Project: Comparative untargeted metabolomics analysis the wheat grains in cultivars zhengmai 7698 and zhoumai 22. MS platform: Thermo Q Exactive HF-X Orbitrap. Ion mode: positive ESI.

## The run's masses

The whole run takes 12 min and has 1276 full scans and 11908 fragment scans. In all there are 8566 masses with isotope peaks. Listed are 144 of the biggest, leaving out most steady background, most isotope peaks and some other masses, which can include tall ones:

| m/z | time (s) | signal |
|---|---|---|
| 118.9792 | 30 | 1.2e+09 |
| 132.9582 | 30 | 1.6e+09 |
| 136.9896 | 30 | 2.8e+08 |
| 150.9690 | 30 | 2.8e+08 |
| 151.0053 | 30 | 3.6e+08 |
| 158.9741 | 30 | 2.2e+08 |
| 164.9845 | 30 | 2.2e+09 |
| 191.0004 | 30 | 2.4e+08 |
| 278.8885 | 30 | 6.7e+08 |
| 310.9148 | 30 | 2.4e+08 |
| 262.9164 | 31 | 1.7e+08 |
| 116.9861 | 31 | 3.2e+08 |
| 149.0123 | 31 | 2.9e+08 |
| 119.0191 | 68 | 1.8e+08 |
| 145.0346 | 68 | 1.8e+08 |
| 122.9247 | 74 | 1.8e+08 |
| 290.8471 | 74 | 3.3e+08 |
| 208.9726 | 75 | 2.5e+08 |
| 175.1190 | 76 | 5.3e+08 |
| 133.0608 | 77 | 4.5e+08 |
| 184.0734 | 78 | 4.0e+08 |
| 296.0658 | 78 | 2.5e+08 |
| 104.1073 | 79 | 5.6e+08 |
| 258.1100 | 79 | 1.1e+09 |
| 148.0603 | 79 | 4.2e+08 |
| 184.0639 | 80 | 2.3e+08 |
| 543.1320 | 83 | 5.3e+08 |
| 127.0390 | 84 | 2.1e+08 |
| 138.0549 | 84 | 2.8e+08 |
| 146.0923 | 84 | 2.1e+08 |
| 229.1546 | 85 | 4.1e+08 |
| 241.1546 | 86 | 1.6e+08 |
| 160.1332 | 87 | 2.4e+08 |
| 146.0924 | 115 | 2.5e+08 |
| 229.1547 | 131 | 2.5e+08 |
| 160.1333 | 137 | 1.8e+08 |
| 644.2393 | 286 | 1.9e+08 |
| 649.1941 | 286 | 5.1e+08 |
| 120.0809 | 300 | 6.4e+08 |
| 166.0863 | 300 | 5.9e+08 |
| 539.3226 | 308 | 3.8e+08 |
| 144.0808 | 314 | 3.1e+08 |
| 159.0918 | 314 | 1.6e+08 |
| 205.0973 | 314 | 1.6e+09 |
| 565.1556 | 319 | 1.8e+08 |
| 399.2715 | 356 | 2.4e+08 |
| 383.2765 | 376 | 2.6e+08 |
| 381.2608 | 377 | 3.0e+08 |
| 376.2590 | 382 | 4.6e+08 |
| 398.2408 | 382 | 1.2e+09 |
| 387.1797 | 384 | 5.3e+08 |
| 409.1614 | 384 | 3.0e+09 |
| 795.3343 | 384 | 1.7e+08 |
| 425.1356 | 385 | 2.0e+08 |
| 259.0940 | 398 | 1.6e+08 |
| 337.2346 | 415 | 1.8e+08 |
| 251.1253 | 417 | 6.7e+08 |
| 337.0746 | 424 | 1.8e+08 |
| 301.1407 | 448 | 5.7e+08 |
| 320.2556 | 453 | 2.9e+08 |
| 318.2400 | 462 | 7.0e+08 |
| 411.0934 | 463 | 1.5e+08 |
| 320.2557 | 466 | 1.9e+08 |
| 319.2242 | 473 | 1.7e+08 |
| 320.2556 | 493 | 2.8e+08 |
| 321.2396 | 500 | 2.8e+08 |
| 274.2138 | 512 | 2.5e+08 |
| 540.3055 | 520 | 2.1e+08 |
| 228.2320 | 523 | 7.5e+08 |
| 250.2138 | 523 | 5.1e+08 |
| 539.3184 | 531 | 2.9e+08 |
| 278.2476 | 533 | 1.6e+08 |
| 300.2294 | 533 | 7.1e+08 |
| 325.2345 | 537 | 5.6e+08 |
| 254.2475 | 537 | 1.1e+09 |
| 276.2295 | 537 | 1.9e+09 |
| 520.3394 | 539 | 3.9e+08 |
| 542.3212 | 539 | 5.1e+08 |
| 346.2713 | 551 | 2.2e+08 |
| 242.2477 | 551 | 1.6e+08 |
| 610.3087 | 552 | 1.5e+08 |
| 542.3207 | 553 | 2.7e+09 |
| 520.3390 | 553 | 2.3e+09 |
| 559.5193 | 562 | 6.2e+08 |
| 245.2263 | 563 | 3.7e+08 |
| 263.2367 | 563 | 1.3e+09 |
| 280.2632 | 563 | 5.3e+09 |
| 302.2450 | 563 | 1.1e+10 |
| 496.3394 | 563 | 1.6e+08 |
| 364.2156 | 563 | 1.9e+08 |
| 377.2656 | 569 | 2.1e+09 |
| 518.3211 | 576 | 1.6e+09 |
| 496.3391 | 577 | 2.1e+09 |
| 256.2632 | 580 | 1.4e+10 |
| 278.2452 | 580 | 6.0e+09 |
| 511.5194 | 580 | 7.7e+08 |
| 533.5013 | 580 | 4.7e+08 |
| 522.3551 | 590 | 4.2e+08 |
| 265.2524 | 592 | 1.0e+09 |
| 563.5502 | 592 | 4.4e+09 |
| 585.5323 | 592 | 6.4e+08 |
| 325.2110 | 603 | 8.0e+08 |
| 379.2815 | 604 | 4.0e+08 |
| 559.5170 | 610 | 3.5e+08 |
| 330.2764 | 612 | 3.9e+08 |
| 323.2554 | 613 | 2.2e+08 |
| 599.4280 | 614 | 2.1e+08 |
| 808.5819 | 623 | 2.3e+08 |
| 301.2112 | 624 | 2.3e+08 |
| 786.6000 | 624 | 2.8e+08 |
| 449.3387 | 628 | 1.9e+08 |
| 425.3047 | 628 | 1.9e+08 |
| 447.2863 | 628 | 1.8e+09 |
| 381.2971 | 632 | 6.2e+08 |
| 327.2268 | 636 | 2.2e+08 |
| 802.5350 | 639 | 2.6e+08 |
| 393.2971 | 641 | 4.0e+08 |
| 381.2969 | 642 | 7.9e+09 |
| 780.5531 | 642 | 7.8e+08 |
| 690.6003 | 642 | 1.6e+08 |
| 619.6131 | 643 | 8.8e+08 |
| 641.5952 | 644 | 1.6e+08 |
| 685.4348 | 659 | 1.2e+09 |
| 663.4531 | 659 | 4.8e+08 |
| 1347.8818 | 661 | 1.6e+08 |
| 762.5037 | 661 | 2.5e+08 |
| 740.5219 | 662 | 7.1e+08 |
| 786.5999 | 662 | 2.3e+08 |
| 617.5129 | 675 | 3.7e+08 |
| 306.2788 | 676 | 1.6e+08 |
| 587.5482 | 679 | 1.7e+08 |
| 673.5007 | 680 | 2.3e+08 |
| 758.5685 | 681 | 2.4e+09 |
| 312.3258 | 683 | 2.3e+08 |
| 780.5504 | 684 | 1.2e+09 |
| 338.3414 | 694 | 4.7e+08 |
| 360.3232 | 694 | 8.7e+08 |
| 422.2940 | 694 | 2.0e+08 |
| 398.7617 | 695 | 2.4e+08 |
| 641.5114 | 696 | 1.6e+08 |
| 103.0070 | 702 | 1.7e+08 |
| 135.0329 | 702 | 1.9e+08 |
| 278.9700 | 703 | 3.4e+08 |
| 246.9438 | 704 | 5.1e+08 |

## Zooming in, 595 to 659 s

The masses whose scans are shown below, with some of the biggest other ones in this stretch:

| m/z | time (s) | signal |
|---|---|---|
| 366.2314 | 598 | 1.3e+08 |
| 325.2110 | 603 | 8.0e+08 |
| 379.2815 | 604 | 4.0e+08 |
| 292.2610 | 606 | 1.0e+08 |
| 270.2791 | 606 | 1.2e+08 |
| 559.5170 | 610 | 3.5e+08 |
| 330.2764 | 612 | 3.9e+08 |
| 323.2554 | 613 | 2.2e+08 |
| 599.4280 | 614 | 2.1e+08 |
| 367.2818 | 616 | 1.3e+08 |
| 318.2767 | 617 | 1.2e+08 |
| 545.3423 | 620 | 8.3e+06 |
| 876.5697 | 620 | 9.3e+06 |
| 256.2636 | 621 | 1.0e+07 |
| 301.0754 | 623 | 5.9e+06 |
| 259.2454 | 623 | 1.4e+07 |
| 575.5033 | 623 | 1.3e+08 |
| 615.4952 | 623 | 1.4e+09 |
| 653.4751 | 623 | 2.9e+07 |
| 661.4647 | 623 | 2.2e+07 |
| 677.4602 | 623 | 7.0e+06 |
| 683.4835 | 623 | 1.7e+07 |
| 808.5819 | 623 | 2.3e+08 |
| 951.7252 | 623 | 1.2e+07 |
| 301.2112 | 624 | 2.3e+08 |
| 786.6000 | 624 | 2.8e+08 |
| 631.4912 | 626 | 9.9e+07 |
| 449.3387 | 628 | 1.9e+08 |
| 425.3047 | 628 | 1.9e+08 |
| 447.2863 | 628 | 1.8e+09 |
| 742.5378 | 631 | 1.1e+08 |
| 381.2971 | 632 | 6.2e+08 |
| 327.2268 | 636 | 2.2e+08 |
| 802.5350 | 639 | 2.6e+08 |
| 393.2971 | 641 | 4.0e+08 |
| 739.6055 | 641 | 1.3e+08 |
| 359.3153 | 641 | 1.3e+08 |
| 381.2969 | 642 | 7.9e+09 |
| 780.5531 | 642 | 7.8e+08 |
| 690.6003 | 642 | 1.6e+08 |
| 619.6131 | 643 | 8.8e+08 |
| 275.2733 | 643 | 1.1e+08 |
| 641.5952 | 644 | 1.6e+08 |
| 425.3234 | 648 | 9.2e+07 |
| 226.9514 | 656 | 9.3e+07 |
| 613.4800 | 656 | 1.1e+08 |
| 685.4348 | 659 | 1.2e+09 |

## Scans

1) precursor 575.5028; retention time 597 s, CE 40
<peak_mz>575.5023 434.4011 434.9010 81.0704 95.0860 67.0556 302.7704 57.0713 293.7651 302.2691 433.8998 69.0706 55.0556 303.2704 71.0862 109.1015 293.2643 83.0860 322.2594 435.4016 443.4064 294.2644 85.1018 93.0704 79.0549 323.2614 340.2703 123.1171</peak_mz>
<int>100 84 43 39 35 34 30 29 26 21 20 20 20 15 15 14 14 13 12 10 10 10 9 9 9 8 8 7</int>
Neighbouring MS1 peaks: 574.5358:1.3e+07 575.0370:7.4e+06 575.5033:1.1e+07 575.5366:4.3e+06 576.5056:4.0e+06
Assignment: Composition C37H67O4+; not identified further. This scan alone may not settle the call. The spectrum may be mixed.

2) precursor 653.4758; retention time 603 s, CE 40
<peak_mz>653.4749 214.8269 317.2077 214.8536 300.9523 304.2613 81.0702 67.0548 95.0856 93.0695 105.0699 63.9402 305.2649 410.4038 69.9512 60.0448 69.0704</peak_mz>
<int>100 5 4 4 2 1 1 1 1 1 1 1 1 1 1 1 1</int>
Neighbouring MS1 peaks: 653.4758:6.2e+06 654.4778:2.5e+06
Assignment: Best ion formula, uncertain: C39H66NaO6+. Another ion of the same compound would help confirm this.

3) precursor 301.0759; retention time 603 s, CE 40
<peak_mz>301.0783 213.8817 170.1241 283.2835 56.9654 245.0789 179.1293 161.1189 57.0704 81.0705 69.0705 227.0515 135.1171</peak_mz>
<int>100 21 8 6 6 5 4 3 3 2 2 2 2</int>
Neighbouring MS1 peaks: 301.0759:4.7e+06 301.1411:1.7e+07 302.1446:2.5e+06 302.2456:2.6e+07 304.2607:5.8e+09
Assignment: By mass alone: 135.1171 C10H15+, 81.0705 C6H9+, 69.0705 C5H9+, 57.0704 C4H9+. The spectrum may be mixed.

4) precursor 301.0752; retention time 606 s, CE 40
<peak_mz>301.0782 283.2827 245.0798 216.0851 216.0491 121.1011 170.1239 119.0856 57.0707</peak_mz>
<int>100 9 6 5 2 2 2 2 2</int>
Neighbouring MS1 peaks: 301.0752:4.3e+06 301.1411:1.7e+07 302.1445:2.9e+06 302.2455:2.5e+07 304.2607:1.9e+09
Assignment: By mass alone: 121.1011 C9H13+, 119.0856 C9H11+, 57.0707 C4H9+. The spectrum may be mixed.

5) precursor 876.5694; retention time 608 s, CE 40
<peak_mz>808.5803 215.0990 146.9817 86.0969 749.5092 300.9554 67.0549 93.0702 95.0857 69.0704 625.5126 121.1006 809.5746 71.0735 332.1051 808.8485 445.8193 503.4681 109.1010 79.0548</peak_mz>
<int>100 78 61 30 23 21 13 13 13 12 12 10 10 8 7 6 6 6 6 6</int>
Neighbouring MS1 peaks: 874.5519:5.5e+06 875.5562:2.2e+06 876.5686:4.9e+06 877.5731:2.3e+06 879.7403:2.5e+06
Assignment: By mass alone: 109.1010 C8H13+, 95.0857 C7H11+, 93.0702 C7H9+, 86.0969 C5H12N+, 79.0548 C6H7+, 69.0704 C5H9+, 67.0549 C5H7+.

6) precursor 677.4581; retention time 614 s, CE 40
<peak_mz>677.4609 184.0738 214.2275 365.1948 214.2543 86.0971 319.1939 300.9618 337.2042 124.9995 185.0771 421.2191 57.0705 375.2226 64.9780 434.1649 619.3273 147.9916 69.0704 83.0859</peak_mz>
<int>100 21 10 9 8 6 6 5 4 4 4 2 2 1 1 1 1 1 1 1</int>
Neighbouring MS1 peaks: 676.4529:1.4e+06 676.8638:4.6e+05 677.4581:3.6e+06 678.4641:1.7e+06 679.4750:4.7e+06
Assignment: By mass alone: 86.0971 C5H12N+, 69.0704 C5H9+, 57.0705 C4H9+.

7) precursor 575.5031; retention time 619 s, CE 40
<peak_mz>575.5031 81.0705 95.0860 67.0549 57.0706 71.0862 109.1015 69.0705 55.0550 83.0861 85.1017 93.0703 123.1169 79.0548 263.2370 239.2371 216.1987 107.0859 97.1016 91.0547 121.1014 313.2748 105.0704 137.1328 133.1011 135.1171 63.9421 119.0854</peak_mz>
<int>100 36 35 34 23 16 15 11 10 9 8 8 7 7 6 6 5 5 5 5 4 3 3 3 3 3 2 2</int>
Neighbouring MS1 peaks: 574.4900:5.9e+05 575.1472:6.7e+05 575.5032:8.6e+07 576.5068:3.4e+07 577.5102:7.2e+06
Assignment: Composition C37H67O4+; not identified further. Estimated probability 1.00.
Annotated peaks: m/z 575.5031 C37H67O4+ (precursor) | m/z 313.2748 C19H37O3+ | m/z 263.2370 C18H31O+ | m/z 239.2371 C16H31O+ | m/z 137.1328 C10H17+ | m/z 135.1171 C10H15+ | m/z 133.1011 C10H13+ | m/z 123.1169 C9H15+ | m/z 121.1014 C9H13+ | m/z 119.0854 C9H11+ | m/z 109.1015 C8H13+ | m/z 107.0859 C8H11+ | m/z 105.0704 C8H9+ | m/z 97.1016 C7H13+ | m/z 95.0860 C7H11+ | m/z 93.0703 C7H9+ | m/z 91.0547 C7H7+ | m/z 85.1017 C6H13+ | m/z 83.0861 C6H11+ | m/z 81.0705 C6H9+ | m/z 79.0548 C6H7+ | m/z 71.0862 C5H11+ | m/z 69.0705 C5H9+ | m/z 67.0549 C5H7+ | m/z 57.0706 C4H9+ | m/z 55.0550 C4H7+

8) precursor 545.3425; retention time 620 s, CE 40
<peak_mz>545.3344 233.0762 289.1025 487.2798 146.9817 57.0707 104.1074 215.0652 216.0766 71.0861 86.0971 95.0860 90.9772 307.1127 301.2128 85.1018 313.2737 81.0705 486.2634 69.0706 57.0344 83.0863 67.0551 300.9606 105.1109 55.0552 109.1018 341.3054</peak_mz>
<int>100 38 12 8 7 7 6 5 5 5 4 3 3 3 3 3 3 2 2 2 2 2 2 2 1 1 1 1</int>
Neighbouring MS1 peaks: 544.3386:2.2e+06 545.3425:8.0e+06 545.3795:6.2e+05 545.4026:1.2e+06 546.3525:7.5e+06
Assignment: By mass alone: 104.1074 C5H14NO+, 95.0860 C7H11+, 86.0971 C5H12N+, 85.1018 C6H13+, 81.0705 C6H9+, 71.0861 C5H11+, 69.0706 C5H9+, 57.0707 C4H9+.

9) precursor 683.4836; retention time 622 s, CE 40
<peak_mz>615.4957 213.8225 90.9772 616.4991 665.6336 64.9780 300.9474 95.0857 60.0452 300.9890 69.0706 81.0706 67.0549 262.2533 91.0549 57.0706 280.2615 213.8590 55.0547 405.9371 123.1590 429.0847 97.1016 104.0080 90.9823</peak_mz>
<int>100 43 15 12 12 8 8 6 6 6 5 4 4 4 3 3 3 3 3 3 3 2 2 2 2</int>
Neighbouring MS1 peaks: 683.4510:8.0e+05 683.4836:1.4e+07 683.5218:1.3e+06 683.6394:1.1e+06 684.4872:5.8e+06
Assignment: By mass alone: 95.0857 C7H11+, 60.0452 C2H6NO+.

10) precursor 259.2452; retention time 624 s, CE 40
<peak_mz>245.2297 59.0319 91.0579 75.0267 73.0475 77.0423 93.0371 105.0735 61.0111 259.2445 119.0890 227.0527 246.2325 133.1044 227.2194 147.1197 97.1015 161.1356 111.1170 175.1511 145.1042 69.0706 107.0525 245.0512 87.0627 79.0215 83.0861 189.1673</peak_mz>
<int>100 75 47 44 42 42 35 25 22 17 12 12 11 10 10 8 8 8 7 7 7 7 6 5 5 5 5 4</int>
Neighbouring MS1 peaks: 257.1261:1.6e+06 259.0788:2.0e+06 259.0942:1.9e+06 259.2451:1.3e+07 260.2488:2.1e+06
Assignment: Not annotated.

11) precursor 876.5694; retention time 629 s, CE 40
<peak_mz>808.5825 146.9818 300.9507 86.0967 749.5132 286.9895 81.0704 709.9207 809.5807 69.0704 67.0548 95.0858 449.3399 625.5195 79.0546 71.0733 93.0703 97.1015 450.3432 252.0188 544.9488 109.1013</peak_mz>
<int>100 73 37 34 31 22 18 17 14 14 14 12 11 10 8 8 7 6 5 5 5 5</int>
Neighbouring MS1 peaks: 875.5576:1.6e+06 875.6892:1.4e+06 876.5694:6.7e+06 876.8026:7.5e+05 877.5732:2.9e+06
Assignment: By mass alone: 97.1015 C7H13+, 95.0858 C7H11+, 93.0703 C7H9+, 86.0967 C5H12N+, 81.0704 C6H9+, 79.0546 C6H7+, 69.0704 C5H9+, 67.0548 C5H7+.

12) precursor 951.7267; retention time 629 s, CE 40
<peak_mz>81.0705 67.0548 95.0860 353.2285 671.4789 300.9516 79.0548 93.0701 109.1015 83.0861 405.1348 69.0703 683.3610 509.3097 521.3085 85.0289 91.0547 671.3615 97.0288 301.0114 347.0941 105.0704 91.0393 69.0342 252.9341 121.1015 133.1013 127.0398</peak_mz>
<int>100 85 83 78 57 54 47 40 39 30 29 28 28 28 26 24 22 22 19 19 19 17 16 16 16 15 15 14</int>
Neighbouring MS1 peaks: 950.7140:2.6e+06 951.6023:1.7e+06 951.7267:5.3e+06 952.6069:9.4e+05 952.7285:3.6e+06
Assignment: Best ion formula, uncertain: C57H100NaO9+.
Annotated peaks: m/z 509.3097 C26H46NaO8+ | m/z 353.2285 C27H29+ | m/z 133.1013 C10H13+ | m/z 127.0398 C6H7O3+ | m/z 121.1015 C9H13+ | m/z 109.1015 C8H13+ | m/z 105.0704 C8H9+ | m/z 97.0288 C5H5O2+ | m/z 95.0860 C7H11+ | m/z 93.0701 C7H9+ | m/z 91.0547 C7H7+ | m/z 91.0393 C3H7O3+ | m/z 85.0289 C4H5O2+ | m/z 83.0861 C6H11+ | m/z 81.0705 C6H9+ | m/z 79.0548 C6H7+ | m/z 69.0703 C5H9+ | m/z 69.0342 C4H5O+ | m/z 67.0548 C5H7+

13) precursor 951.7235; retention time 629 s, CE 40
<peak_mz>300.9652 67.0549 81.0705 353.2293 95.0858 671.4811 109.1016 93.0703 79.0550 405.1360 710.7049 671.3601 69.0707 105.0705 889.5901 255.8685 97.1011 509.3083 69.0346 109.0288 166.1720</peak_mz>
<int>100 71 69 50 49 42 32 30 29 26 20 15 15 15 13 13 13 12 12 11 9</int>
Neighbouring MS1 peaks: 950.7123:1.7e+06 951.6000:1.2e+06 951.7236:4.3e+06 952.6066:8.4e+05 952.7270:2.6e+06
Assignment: Best ion formula, uncertain: C57H100NaO9+. Estimated probability 0.87.
Annotated peaks: m/z 353.2293 C18H34NaO5+ | m/z 109.1016 C8H13+ | m/z 109.0288 C6H5O2+ | m/z 105.0705 C8H9+ | m/z 97.1011 C7H13+ | m/z 95.0858 C7H11+ | m/z 93.0703 C7H9+ | m/z 81.0705 C6H9+ | m/z 79.0550 C6H7+ | m/z 69.0707 C5H9+ | m/z 69.0346 C4H5O+ | m/z 67.0549 C5H7+

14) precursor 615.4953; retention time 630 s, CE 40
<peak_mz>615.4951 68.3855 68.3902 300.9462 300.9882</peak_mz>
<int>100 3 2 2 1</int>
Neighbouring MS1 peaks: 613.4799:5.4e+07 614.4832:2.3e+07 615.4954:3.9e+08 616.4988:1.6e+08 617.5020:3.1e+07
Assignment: Composition C37H68NaO5+; not identified further. This scan alone may not settle the call.

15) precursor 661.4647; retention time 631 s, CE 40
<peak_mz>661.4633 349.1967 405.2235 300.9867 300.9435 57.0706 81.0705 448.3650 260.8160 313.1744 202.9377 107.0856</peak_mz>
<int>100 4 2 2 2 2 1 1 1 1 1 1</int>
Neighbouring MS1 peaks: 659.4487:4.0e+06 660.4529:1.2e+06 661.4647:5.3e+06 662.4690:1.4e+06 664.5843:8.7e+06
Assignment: Composition C37H66NaO8+; not identified further. This scan alone may not settle the call.

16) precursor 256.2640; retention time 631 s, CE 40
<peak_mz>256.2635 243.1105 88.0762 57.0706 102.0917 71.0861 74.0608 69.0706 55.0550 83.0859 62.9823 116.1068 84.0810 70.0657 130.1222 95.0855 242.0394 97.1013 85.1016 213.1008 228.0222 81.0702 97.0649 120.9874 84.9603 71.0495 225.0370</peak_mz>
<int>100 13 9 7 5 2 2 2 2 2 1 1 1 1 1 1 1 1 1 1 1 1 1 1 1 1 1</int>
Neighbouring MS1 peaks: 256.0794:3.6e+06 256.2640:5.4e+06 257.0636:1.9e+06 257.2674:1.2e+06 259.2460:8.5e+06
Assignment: Composition C16H34NO+; not identified further. Estimated probability 1.00. Class: Fatty Acyls.
Annotated peaks: m/z 256.2635 C16H34NO+ (precursor) | m/z 130.1222 C7H16NO+ | m/z 116.1068 C6H14NO+ | m/z 102.0917 C5H12NO+ | m/z 97.1013 C7H13+ | m/z 95.0855 C7H11+ | m/z 88.0762 C4H10NO+ | m/z 85.1016 C6H13+ | m/z 84.0810 C5H10N+ | m/z 83.0859 C6H11+ | m/z 81.0702 C6H9+ | m/z 74.0608 C3H8NO+ | m/z 71.0861 C5H11+ | m/z 70.0657 C4H8N+ | m/z 69.0706 C5H9+ | m/z 57.0706 C4H9+ | m/z 55.0550 C4H7+

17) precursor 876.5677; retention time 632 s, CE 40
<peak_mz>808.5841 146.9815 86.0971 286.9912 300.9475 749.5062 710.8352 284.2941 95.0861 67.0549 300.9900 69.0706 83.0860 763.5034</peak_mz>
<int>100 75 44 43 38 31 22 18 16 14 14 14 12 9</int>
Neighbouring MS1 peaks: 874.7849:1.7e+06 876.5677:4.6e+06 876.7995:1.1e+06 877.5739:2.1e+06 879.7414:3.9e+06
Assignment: By mass alone: 95.0861 C7H11+, 86.0971 C5H12N+, 83.0860 C6H11+, 69.0706 C5H9+, 67.0549 C5H7+.

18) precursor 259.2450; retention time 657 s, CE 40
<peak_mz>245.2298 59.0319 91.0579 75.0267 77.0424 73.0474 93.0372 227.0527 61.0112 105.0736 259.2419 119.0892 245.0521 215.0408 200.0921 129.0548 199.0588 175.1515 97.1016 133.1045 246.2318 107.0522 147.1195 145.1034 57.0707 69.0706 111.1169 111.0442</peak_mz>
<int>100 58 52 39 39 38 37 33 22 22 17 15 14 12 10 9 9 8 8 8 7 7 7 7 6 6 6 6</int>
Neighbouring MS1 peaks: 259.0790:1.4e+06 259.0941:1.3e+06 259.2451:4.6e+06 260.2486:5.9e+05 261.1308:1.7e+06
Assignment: By mass alone: 57.0707 C4H9+.

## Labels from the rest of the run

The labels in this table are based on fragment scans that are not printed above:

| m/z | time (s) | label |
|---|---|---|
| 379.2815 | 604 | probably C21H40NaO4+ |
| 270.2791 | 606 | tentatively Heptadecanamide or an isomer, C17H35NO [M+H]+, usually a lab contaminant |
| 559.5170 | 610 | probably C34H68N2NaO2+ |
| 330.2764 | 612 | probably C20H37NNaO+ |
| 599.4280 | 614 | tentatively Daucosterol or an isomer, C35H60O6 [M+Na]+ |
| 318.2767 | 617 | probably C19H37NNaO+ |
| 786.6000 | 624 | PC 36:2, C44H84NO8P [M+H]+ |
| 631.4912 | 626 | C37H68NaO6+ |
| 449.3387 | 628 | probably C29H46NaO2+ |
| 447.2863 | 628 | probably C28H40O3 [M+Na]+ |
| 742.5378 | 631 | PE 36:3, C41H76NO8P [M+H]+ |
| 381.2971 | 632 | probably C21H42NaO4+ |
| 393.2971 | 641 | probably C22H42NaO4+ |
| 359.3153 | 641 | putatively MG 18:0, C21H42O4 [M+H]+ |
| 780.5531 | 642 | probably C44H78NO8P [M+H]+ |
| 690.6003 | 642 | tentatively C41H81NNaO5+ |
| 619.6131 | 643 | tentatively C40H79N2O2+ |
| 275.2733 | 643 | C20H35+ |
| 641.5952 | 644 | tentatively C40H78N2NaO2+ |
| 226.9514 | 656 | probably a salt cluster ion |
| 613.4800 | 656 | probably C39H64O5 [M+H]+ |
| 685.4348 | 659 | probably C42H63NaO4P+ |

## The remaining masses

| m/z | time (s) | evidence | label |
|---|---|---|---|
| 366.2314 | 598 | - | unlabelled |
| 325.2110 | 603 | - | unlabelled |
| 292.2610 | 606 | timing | probably [M+Na]+ of the molecule that gives 270.2791 (tentatively Heptadecanamide or an isomer), usually a lab contaminant |
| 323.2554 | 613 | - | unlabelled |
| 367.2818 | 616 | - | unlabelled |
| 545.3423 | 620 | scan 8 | unlabelled |
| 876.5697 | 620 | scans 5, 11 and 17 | unlabelled |
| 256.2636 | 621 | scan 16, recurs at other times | C16H34NO+ (perhaps background, or a peak's tail) |
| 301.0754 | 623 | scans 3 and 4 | unlabelled |
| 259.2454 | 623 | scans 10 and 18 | unlabelled |
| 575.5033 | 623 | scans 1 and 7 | probably C37H67O4+ (the spectrum may be mixed) |
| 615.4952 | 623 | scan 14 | probably C37H68NaO5+ |
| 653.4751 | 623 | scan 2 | tentatively C39H66NaO6+ |
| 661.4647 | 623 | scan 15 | probably C37H66NaO8+ |
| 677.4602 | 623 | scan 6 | unlabelled |
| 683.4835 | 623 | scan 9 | unlabelled |
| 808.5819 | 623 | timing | probably [M+Na]+ of the molecule that gives 786.6000 (PC 36:2) |
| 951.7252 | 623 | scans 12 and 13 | tentatively C57H100NaO9+ |
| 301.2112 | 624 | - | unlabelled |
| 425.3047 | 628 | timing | probably [M+H]+ of the molecule that gives 447.2863 (C28H40O3) |
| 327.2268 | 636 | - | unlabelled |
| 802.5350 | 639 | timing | probably [M+Na]+ of the molecule that gives 780.5531 (C44H78NO8P) |
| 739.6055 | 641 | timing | probably [2M+Na]+ of the molecule that gives 359.3153 (putatively MG 18:0) |
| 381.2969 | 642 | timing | probably [M+Na]+ of the molecule that gives 359.3153 (putatively MG 18:0) |
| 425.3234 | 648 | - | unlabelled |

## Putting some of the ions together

- At 606 s, 2 masses probably come from one molecule, tentatively Heptadecanamide or an isomer (C17H35NO), usually a lab contaminant: 270.2791 [M+H]+ and 292.2610 [M+Na]+.
- At 624 s, 2 masses probably come from one molecule, PC 36:2 (C44H84NO8P): 786.6000 [M+H]+ and 808.5819 [M+Na]+.
- At 628 s, 2 masses probably come from one molecule, C28H40O3: 447.2863 [M+Na]+ and 425.3047 [M+H]+.
- At 641 s, 3 masses probably come from one molecule, putatively MG 18:0 (C21H42O4): 359.3153 [M+H]+, 381.2969 [M+Na]+ and 739.6055 [2M+Na]+.
- At 642 s, 2 masses probably come from one molecule, C44H78NO8P: 780.5531 [M+H]+ and 802.5350 [M+Na]+.